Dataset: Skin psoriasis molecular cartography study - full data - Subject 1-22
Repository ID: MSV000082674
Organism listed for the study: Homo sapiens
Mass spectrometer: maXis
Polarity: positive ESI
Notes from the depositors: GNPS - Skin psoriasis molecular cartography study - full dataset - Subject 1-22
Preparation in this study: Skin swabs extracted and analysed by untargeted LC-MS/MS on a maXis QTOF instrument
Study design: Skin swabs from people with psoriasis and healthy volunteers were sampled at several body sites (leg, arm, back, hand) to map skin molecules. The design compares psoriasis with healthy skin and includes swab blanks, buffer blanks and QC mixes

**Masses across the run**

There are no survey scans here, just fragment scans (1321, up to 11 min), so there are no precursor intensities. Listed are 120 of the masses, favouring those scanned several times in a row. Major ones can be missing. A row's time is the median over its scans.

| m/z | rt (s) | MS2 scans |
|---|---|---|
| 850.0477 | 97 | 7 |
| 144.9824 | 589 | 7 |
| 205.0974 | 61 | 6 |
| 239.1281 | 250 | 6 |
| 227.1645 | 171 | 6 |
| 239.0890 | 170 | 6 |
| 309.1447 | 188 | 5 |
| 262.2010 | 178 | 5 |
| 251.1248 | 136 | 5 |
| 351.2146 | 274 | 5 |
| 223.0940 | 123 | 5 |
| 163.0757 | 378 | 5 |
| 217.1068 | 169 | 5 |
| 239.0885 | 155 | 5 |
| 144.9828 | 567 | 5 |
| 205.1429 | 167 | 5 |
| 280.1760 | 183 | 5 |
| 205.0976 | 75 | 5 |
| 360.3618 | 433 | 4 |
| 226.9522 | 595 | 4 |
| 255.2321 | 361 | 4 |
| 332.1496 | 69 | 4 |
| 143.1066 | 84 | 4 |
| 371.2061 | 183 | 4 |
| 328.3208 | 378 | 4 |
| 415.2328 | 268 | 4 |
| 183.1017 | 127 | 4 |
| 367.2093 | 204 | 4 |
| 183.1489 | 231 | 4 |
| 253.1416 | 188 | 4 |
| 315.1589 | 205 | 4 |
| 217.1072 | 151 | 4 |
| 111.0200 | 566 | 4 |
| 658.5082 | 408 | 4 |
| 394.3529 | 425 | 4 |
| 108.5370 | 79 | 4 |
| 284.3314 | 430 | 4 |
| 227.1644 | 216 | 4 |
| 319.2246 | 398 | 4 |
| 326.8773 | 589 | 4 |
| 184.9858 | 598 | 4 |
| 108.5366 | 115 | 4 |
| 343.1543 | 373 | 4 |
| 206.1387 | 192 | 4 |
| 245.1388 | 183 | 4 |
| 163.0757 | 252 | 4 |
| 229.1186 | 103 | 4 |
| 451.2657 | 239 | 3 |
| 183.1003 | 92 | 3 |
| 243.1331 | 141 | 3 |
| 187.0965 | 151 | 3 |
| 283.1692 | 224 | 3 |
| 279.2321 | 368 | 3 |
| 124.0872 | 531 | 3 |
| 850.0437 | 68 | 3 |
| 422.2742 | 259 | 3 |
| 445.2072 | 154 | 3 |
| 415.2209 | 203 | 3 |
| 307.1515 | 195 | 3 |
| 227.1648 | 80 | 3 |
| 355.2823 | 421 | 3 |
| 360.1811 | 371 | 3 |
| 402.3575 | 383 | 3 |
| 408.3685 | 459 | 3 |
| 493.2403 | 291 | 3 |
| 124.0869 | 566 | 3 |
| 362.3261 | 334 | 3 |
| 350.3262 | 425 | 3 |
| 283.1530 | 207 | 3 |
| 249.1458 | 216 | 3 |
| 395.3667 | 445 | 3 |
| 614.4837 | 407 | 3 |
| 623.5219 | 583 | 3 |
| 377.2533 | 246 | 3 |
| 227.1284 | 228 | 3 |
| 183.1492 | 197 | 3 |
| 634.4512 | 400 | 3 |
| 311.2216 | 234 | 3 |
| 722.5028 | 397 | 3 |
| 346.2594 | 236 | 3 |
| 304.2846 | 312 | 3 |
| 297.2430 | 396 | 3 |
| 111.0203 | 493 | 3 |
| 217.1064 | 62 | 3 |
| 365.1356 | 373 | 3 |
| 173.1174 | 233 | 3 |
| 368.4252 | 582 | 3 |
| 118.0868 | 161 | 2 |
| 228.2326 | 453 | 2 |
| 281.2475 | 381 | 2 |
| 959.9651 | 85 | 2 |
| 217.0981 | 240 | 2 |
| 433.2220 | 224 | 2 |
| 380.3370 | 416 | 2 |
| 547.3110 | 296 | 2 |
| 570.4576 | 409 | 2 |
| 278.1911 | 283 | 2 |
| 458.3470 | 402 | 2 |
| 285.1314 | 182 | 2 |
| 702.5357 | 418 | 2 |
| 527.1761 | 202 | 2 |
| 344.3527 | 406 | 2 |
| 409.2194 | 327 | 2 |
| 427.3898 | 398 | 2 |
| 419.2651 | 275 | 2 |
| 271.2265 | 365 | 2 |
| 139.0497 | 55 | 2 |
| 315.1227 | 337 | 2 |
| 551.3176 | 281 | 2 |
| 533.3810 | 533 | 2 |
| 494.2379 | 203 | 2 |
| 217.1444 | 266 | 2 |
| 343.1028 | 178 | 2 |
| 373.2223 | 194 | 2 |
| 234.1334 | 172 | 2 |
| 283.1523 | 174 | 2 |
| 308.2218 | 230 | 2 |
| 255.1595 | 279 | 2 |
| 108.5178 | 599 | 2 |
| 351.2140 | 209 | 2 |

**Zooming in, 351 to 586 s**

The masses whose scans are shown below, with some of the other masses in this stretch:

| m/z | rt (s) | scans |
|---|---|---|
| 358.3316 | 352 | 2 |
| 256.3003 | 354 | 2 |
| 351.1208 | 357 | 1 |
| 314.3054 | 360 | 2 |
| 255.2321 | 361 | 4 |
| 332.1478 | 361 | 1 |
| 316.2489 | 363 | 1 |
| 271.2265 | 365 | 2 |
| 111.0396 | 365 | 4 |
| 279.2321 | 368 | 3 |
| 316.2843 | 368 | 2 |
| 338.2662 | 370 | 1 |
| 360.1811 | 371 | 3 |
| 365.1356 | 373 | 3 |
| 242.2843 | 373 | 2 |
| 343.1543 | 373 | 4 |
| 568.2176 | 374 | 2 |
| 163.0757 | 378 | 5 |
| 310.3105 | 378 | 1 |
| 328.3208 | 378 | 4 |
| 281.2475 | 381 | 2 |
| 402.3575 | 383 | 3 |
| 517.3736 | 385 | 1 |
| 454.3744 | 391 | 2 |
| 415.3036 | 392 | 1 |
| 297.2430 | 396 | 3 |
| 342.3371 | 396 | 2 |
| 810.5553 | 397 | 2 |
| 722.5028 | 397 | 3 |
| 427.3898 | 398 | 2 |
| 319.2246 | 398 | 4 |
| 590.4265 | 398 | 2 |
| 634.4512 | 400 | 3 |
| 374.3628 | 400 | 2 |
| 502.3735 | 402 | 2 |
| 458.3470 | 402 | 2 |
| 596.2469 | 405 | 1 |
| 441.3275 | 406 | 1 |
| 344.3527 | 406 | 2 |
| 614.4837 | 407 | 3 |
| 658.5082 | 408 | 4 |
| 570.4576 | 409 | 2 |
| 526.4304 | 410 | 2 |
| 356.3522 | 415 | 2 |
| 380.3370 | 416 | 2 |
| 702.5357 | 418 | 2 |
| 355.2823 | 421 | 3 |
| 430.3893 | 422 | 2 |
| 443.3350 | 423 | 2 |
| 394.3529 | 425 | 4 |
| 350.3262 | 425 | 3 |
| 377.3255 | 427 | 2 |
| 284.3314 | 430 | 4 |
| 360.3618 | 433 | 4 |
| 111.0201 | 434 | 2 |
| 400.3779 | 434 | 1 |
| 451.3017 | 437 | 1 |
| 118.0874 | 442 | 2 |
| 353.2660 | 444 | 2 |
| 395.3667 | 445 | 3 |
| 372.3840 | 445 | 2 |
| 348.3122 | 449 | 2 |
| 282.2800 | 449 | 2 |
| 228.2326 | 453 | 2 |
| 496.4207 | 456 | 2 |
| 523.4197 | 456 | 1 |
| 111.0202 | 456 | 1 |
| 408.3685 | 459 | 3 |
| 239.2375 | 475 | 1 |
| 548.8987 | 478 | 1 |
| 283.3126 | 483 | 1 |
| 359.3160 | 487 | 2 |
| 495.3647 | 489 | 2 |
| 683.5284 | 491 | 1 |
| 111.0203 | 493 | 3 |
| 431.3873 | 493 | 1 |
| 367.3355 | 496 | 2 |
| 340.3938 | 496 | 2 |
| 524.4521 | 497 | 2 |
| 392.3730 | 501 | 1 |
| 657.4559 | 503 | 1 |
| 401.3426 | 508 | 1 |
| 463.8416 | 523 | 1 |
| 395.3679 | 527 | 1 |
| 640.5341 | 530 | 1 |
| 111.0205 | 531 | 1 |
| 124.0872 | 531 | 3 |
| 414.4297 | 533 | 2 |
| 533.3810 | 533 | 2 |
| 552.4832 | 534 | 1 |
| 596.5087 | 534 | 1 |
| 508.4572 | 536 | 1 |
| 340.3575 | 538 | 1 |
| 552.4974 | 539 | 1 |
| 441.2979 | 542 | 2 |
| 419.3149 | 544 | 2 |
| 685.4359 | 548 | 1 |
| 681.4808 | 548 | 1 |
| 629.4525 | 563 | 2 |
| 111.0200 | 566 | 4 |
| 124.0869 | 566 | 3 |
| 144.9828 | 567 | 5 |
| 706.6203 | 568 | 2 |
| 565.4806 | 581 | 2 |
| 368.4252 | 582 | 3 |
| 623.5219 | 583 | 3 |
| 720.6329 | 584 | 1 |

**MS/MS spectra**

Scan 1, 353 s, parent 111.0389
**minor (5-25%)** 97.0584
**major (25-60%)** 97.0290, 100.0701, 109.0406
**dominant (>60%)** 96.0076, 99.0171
Unassigned.

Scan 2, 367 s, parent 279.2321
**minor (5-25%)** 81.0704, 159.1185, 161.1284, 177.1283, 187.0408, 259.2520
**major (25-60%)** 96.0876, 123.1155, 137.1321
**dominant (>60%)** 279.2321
Composition C18H31O2+; not identified further.

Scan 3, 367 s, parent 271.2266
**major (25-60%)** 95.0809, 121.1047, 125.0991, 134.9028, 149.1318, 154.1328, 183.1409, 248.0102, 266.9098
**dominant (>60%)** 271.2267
Ion formula probably C16H31O3+. Some main peaks are unassigned, so the spectrum may be mixed.

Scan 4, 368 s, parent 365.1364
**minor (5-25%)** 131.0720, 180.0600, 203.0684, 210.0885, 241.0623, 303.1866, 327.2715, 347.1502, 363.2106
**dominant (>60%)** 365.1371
Ion formula probably C20H22NaO5+. This scan alone may not settle the call.

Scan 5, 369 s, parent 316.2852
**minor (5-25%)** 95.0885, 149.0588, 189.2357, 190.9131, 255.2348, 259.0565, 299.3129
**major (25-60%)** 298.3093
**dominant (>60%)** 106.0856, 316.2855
Ion formula probably C18H38NO3+.

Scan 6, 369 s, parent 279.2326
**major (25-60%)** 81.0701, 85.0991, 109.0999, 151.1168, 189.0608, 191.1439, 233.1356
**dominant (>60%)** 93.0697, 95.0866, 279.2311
C18H31O2+; most likely C18H30O2 as [M+H]+. No structure assigned. Some main peaks are unassigned, so the spectrum may be mixed.

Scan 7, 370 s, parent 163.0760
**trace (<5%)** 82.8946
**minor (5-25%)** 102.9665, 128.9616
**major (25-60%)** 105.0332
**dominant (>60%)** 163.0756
Ion formula probably C10H11O2+.
Fragment ions: 105.0332 C7H5O+ | 163.0756 C10H11O2+ (precursor)
Ranked candidates for C10H10O2 [M+H]+: Benzoylacetone, CC(=O)CC(=O)c1ccccc1 (25%) | Allyl benzoate, C=CCOC(=O)c1ccccc1 (4%) | not listed (71%)

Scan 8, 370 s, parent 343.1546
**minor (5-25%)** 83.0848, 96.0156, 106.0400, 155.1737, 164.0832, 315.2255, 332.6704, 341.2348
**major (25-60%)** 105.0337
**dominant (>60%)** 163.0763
Tentatively Di(propylene glycol) dibenzoate, CC(COCC(C)OC(=O)c1ccccc1)OC(=O)c1ccccc1 (C20H22O5, [M+H]+). Class: Benzene and substituted derivatives.
Fragment ions: 83.0848 C6H11+ | 105.0337 C7H5O+ | 163.0763 C10H11O2+ | 164.0832 C10H12O2+•
Ranked candidates for C20H22O5 [M+H]+: Di(propylene glycol) dibenzoate, CC(COCC(C)OC(=O)c1ccccc1)OC(=O)c1ccccc1 (54%) | 2-(2-benzoyloxypropoxy)propyl benzoate, CC(COC(=O)c1ccccc1)OCC(C)OC(=O)c1ccccc1 (9%) | 3-(3-benzoyloxypropoxy)propyl benzoate, O=C(OCCCOCCCOC(=O)c1ccccc1)c1ccccc1 (7%) | not listed (30%)

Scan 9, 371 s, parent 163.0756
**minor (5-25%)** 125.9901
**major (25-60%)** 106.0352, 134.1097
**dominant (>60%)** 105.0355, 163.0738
Ion formula probably C10H11O2+. This scan alone may not settle the call. Some main peaks are unassigned, so the spectrum may be mixed.

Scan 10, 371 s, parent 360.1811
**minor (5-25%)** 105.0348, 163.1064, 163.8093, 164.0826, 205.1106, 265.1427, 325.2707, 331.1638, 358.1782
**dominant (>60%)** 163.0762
Comes out with scan 8, and together they fit one molecule, C20H22O5, as [M+H]+ there and [M+NH4]+ here. That would make the ion C20H26NO5+.
Fragment ions: 163.0762 C10H11O2+ | 164.0826 C10H12O2+• | 205.1106 C12H15NO2+• | 265.1427 C15H21O4+
Ranked candidates for C20H22O5 [M+NH4]+: Di(propylene glycol) dibenzoate, CC(COCC(C)OC(=O)c1ccccc1)OC(=O)c1ccccc1 (21%) | 2-(2-benzoyloxypropoxy)propyl benzoate, CC(COC(=O)c1ccccc1)OCC(C)OC(=O)c1ccccc1 (3%) | not listed (76%)

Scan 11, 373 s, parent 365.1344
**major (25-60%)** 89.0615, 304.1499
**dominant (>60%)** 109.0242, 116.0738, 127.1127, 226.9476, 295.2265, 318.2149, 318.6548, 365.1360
Appears at about the same time as scan 8, and the two masses fit one molecule, C20H22O5, as [M+H]+ there and [M+Na]+ here. That would make the ion C20H22NaO5+.

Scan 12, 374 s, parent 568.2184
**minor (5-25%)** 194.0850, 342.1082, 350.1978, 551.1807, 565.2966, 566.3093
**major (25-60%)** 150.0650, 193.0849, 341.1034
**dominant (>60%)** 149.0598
C30H34NO10+; most likely C30H30O10 as [M+NH4]+. No structure assigned. Class: Benzene and substituted derivatives. This scan alone may not settle the call.
Fragment ions: 149.0598 C9H9O2+ | 193.0849 C11H13O3+ | 341.1034 C19H17O6+ | 350.1978 C19H28NO5+
Ranked candidates for C30H30O10 [M+NH4]+: O=C(OCCOCCOC(=O)c1ccccc1C(=O)OCCOCCOC(=O)c1ccccc1)c1ccccc1 (in silico) (14%) | O=C(OCCOCCOC(=O)c1ccc(C(=O)OCCOCCOC(=O)c2ccccc2)cc1)c1ccccc1 (in silico) (5%) | not listed (81%)

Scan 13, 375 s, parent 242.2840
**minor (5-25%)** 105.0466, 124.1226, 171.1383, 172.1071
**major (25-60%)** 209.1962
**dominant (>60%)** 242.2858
Ion formula probably C16H36N+.

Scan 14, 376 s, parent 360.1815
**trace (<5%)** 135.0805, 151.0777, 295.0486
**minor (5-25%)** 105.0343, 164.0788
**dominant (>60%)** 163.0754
Elutes with scan 8, and together they fit one molecule, C20H22O5, as [M+H]+ there and [M+NH4]+ here. That would make the ion C20H26NO5+.
Fragment ions: 105.0343 C7H5O+ | 135.0805 C9H11O+ | 163.0754 C10H11O2+

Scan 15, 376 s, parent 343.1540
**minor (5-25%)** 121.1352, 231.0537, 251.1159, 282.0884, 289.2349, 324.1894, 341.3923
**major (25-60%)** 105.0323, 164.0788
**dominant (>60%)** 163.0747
Tentatively Di(propylene glycol) dibenzoate, CC(COCC(C)OC(=O)c1ccccc1)OC(=O)c1ccccc1 (C20H22O5, [M+H]+).
Fragment ions: 105.0323 C7H5O+ | 163.0747 C10H11O2+ | 282.0884 C17H14O4+•
Ranked candidates for C20H22O5 [M+H]+: Di(propylene glycol) dibenzoate, CC(COCC(C)OC(=O)c1ccccc1)OC(=O)c1ccccc1 (54%) | 3-(3-benzoyloxypropoxy)propyl benzoate, O=C(OCCCOCCCOC(=O)c1ccccc1)c1ccccc1 (7%) | 2-(2-benzoyloxypropoxy)propyl benzoate, CC(COC(=O)c1ccccc1)OCC(C)OC(=O)c1ccccc1 (7%) | not listed (32%)

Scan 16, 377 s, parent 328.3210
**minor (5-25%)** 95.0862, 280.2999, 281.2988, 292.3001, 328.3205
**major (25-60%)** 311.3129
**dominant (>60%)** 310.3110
C20H42NO2+; most likely C20H41NO2 as [M+H]+. No structure assigned.
Fragment ions: 95.0862 C7H11+ | 280.2999 C19H38N+ | 292.3001 C20H38N+ | 310.3110 C20H40NO+ | 328.3205 C20H42NO2+ (precursor)
Ranked candidates for C20H41NO2 [M+H]+: N,N-Dimethylsphingosine, CCCCCCCCCCCCCC=CC(O)C(CO)N(C)C (9%) | 2-(methylamino)nonadec-4-ene-1,3-diol, CCCCCCCCCCCCCCC=CC(O)C(CO)NC (4%) | not listed (87%)

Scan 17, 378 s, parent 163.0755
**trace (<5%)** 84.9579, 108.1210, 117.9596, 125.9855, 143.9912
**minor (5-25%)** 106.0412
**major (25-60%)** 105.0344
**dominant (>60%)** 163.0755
Composition C10H11O2+; not identified further. This scan alone may not settle the call.
Fragment ions: 105.0344 C7H5O+ | 106.0412 C7H6O+• | 163.0755 C10H11O2+ (precursor)
Ranked candidates for C10H10O2 [M+H]+: Benzoylacetone, CC(=O)CC(=O)c1ccccc1 (26%) | Allyl benzoate, C=CCOC(=O)c1ccccc1 (18%) | not listed (56%)

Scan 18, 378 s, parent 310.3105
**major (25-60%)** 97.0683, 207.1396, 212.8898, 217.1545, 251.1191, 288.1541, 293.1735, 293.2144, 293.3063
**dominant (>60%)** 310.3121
Ion formula probably C20H40NO+. This ion alone may not settle the call. Some main peaks are unassigned, so the spectrum may be mixed.

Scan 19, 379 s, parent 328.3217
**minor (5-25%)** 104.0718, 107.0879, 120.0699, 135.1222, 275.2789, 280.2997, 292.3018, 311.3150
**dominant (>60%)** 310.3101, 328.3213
Composition C20H42NO2+; not identified further.
Fragment ions: 104.0718 C4H10NO2+ | 280.2997 C19H38N+ | 292.3018 C20H38N+ | 310.3101 C20H40NO+ | 328.3213 C20H42NO2+ (precursor)
Ranked candidates for C20H41NO2 [M+H]+: N,N-Dimethylsphingosine, CCCCCCCCCCCCCC=CC(O)C(CO)N(C)C (13%) | not listed (87%)

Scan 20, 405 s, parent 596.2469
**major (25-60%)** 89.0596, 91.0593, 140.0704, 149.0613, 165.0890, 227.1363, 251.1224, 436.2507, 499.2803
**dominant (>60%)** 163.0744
Fragments with one fitting formula: 89.0596 C4H9O2+. Often a marker: 89.0596 (polyethylene glycol unit); isomers are possible.

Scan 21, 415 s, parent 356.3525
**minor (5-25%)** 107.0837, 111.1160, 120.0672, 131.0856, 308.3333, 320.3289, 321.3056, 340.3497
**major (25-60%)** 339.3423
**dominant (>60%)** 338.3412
Composition C22H46NO2+; not identified further.
Fragment ions: 111.1160 C8H15+ | 308.3333 C21H42N+ | 320.3289 C22H42N+ | 338.3412 C22H44NO+

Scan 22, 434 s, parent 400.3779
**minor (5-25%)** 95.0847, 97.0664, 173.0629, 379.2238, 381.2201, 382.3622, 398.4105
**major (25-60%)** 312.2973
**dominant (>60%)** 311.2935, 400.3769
Ion formula probably C24H50NO3+.

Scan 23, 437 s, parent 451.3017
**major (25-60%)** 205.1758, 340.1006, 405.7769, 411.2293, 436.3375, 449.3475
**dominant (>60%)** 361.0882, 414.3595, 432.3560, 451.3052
Ion formula probably C24H44NaO6+. This ion alone may not settle the call. Some main peaks are unassigned, so the spectrum may be mixed.

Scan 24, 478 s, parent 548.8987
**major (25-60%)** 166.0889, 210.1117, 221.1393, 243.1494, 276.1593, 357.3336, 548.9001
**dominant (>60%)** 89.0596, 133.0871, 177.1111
Fragments with one fitting formula: 89.0596 C4H9O2+. Often a marker: 89.0596 (polyethylene glycol unit); isomers are possible.

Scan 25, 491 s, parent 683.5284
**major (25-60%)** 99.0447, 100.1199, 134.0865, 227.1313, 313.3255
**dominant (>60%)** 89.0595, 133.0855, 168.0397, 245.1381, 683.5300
Ion formula probably C36H75O11+. This ion alone may not settle the call. Some main peaks are unassigned, so the spectrum may be mixed.

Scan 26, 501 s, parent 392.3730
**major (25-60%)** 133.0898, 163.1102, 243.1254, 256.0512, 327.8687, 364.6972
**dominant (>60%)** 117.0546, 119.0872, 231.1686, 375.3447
Composition C22H50NO4+; not identified further. This scan alone may not settle the call. Some main peaks are unassigned, so the spectrum may be mixed.

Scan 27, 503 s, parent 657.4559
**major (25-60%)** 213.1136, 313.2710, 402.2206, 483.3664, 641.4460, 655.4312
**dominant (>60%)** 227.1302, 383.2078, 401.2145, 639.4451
Ion formula probably C36H65O10+. This ion alone may not settle the call.

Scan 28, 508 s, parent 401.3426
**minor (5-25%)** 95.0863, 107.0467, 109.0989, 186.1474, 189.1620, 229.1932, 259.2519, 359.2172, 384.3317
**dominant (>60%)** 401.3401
Ion formula probably C27H45O2+. Some main peaks are unassigned, so the spectrum may be mixed.

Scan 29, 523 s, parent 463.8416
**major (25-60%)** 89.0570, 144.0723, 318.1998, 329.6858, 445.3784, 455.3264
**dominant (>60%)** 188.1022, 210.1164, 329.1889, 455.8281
No confident match or formula.

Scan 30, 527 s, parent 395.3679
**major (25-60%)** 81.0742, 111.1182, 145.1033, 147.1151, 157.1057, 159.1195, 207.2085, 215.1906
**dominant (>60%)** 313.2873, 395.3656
Ion formula probably C29H47+. This scan alone may not settle the call. Some main peaks are unassigned, so the spectrum may be mixed.

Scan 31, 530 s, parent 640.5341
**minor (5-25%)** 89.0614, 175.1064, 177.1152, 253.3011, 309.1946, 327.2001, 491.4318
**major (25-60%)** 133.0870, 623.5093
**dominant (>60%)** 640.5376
Ion formula probably C34H74NO9+.

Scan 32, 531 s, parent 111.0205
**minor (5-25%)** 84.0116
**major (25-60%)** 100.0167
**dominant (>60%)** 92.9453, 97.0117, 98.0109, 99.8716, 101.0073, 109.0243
Ion formula probably C2H8O3P+. Some main peaks are unassigned, so the spectrum may be mixed.

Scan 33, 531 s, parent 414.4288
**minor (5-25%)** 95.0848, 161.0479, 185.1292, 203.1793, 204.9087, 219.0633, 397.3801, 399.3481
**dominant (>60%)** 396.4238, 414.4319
Ion formula probably C26H56NO2+.

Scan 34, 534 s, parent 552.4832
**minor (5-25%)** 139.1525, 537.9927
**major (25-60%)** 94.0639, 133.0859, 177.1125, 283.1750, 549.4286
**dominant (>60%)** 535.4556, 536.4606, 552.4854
Composition C30H66NO7+; not identified further. This scan alone may not settle the call.

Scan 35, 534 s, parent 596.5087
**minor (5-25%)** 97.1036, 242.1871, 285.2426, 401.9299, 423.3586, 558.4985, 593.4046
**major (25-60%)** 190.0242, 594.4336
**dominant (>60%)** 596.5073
Composition C32H70NO8+; not identified further. This scan alone may not settle the call.

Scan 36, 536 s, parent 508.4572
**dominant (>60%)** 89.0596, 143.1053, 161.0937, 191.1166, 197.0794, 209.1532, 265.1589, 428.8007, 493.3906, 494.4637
Composition C28H62NO6+; not identified further. This scan alone may not settle the call. Some main peaks are unassigned, so the spectrum may be mixed.

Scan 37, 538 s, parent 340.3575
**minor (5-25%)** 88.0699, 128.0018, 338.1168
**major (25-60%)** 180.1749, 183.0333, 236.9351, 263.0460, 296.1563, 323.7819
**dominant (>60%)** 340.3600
Ion formula probably C22H46NO+. This scan alone may not settle the call. Some main peaks are unassigned, so the spectrum may be mixed.

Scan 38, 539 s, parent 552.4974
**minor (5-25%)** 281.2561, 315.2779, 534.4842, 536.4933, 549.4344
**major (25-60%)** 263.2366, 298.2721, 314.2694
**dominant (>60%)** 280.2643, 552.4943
Composition C34H66NO4+; not identified further.

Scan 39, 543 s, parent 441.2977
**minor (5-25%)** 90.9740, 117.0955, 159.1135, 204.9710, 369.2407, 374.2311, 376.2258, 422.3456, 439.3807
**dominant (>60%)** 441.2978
Ion formula probably C26H42NaO4+. This ion alone may not settle the call.

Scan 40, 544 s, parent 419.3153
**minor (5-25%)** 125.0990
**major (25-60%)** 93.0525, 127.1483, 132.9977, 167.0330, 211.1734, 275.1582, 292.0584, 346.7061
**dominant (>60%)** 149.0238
Ion formula probably C26H43O4+. Some main peaks are unassigned, so the spectrum may be mixed.

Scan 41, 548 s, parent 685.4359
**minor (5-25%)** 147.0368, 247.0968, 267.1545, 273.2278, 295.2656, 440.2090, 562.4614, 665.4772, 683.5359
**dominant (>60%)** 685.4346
Composition C42H63NaO4P+; not identified further. This ion alone may not settle the call.

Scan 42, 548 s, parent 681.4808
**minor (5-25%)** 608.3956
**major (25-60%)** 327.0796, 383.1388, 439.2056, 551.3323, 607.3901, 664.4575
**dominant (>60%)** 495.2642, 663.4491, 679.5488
Ion formula probably C42H67NO4P+. The selected precursor is its M+1 isotope peak.

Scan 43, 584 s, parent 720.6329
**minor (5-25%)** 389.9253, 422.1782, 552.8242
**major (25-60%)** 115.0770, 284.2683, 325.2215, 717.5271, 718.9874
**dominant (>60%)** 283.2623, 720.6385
Not annotated.

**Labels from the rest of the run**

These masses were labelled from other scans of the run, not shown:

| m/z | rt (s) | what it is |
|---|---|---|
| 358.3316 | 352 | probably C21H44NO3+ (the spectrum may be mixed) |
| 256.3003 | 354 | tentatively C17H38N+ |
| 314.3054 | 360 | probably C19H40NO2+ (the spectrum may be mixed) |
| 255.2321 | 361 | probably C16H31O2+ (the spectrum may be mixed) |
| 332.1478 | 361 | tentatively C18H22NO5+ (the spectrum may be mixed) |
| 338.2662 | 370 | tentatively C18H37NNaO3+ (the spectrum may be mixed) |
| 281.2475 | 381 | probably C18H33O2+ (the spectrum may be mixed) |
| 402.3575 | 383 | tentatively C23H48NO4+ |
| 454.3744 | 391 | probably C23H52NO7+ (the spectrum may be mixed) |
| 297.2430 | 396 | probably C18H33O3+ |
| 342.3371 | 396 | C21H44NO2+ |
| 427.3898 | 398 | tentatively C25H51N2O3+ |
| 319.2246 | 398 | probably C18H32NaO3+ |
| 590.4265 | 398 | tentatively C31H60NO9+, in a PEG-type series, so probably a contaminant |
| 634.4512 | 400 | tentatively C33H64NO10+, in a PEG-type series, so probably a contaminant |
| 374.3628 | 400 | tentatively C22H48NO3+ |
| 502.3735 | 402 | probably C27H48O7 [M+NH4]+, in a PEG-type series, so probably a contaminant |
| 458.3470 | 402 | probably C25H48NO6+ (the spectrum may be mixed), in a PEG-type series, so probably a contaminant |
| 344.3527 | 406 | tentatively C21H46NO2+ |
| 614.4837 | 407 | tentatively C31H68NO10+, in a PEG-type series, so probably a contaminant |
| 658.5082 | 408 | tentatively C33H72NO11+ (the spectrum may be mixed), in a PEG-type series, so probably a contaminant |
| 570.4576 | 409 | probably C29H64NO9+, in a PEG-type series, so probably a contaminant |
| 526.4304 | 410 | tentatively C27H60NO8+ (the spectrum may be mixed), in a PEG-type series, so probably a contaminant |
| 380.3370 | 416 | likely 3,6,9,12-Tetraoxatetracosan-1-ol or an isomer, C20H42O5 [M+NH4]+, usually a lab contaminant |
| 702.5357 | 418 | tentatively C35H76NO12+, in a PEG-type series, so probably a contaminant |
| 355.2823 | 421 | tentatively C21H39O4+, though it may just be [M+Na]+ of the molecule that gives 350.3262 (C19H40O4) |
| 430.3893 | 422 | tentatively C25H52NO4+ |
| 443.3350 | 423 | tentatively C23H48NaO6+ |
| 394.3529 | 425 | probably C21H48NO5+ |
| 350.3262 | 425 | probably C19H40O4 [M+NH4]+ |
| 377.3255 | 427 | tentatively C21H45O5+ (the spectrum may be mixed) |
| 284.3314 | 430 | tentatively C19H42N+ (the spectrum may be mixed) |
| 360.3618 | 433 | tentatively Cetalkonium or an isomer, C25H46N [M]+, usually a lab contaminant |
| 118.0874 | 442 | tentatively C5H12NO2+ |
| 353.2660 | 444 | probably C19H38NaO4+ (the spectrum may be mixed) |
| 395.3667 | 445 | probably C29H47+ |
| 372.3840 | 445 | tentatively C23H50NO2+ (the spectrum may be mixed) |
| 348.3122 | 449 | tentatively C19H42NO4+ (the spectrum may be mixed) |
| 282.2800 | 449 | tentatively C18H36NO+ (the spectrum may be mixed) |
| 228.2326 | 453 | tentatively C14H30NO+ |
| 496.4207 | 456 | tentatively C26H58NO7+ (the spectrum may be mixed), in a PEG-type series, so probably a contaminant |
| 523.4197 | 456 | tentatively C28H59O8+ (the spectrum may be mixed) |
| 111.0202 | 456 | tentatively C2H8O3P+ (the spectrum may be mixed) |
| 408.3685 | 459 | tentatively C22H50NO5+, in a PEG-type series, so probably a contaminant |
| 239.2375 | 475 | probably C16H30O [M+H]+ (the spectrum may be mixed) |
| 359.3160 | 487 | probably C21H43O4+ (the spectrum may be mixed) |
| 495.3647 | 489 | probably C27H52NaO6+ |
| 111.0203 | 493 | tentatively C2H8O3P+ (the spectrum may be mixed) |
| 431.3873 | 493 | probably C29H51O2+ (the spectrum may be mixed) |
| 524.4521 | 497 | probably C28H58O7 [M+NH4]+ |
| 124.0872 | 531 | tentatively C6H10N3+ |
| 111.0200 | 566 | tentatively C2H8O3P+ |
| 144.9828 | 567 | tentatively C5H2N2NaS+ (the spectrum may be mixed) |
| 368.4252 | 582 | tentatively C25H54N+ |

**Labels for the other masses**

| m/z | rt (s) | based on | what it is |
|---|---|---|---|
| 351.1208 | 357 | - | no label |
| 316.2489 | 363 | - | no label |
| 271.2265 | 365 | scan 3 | tentatively C16H31O3+ (the spectrum may be mixed) |
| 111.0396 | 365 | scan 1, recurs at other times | no label (perhaps background, or a peak's tail) |
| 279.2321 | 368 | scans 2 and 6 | probably C18H30O2 [M+H]+ (the spectrum may be mixed) |
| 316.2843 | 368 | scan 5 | tentatively C18H38NO3+ |
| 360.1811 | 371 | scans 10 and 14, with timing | probably [M+NH4]+ of the molecule that gives 343.1543 (tentatively Di(propylene glycol) dibenzoate), usually a lab contaminant |
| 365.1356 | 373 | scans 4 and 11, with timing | probably [M+Na]+ of the molecule that gives 343.1543 (tentatively Di(propylene glycol) dibenzoate), usually a lab contaminant |
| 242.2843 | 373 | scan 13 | tentatively C16H36N+ |
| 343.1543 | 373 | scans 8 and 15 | tentatively Di(propylene glycol) dibenzoate, C20H22O5 [M+H]+, usually a lab contaminant |
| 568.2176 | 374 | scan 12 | probably C30H30O10 [M+NH4]+ |
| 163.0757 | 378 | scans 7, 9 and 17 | tentatively C10H11O2+ |
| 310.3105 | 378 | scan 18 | tentatively C20H40NO+ (the spectrum may be mixed) |
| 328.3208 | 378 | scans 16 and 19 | probably C20H41NO2 [M+H]+ |
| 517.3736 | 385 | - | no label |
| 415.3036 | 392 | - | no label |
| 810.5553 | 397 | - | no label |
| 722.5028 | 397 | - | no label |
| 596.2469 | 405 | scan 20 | no label |
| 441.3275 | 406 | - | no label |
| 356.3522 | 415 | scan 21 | C22H46NO2+ |
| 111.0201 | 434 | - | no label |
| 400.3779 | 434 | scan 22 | tentatively C24H50NO3+ |
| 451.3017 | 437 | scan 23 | tentatively C24H44NaO6+ (the spectrum may be mixed) |
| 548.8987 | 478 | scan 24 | no label |
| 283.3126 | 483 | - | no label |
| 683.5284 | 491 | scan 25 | tentatively C36H75O11+ (the spectrum may be mixed) |
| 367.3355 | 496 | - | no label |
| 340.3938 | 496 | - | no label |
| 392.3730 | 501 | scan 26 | probably C22H50NO4+ (the spectrum may be mixed) |
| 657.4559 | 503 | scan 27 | tentatively C36H65O10+ |
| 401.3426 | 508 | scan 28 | tentatively C27H45O2+ (the spectrum may be mixed) |
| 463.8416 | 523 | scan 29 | no label |
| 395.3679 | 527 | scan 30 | tentatively C29H47+ (the spectrum may be mixed) |
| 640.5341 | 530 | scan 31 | tentatively C34H74NO9+ |
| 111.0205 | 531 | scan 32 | tentatively C2H8O3P+ (the spectrum may be mixed) |
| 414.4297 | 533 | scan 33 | tentatively C26H56NO2+ |
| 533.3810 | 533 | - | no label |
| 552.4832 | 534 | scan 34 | probably C30H66NO7+ |
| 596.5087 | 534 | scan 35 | probably C32H70NO8+ |
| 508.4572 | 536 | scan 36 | probably C28H62NO6+ (the spectrum may be mixed) |
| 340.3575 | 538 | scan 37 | tentatively C22H46NO+ (the spectrum may be mixed) |
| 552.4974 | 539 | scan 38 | probably C34H66NO4+ |
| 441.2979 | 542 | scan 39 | tentatively C26H42NaO4+ |
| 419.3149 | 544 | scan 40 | tentatively C26H43O4+ (the spectrum may be mixed) |
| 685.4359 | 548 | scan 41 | probably C42H63NaO4P+ |
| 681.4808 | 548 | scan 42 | perhaps an isotope peak of C42H67NO4P+ |
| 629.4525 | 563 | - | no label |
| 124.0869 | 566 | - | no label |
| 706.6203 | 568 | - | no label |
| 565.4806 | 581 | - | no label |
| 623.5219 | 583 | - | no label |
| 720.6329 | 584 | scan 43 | no label |

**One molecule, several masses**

- At 373 s, 3 masses probably come from one molecule, tentatively Di(propylene glycol) dibenzoate (C20H22O5), usually a lab contaminant: 343.1543 [M+H]+, 365.1356 [M+Na]+ and 360.1811 [M+NH4]+.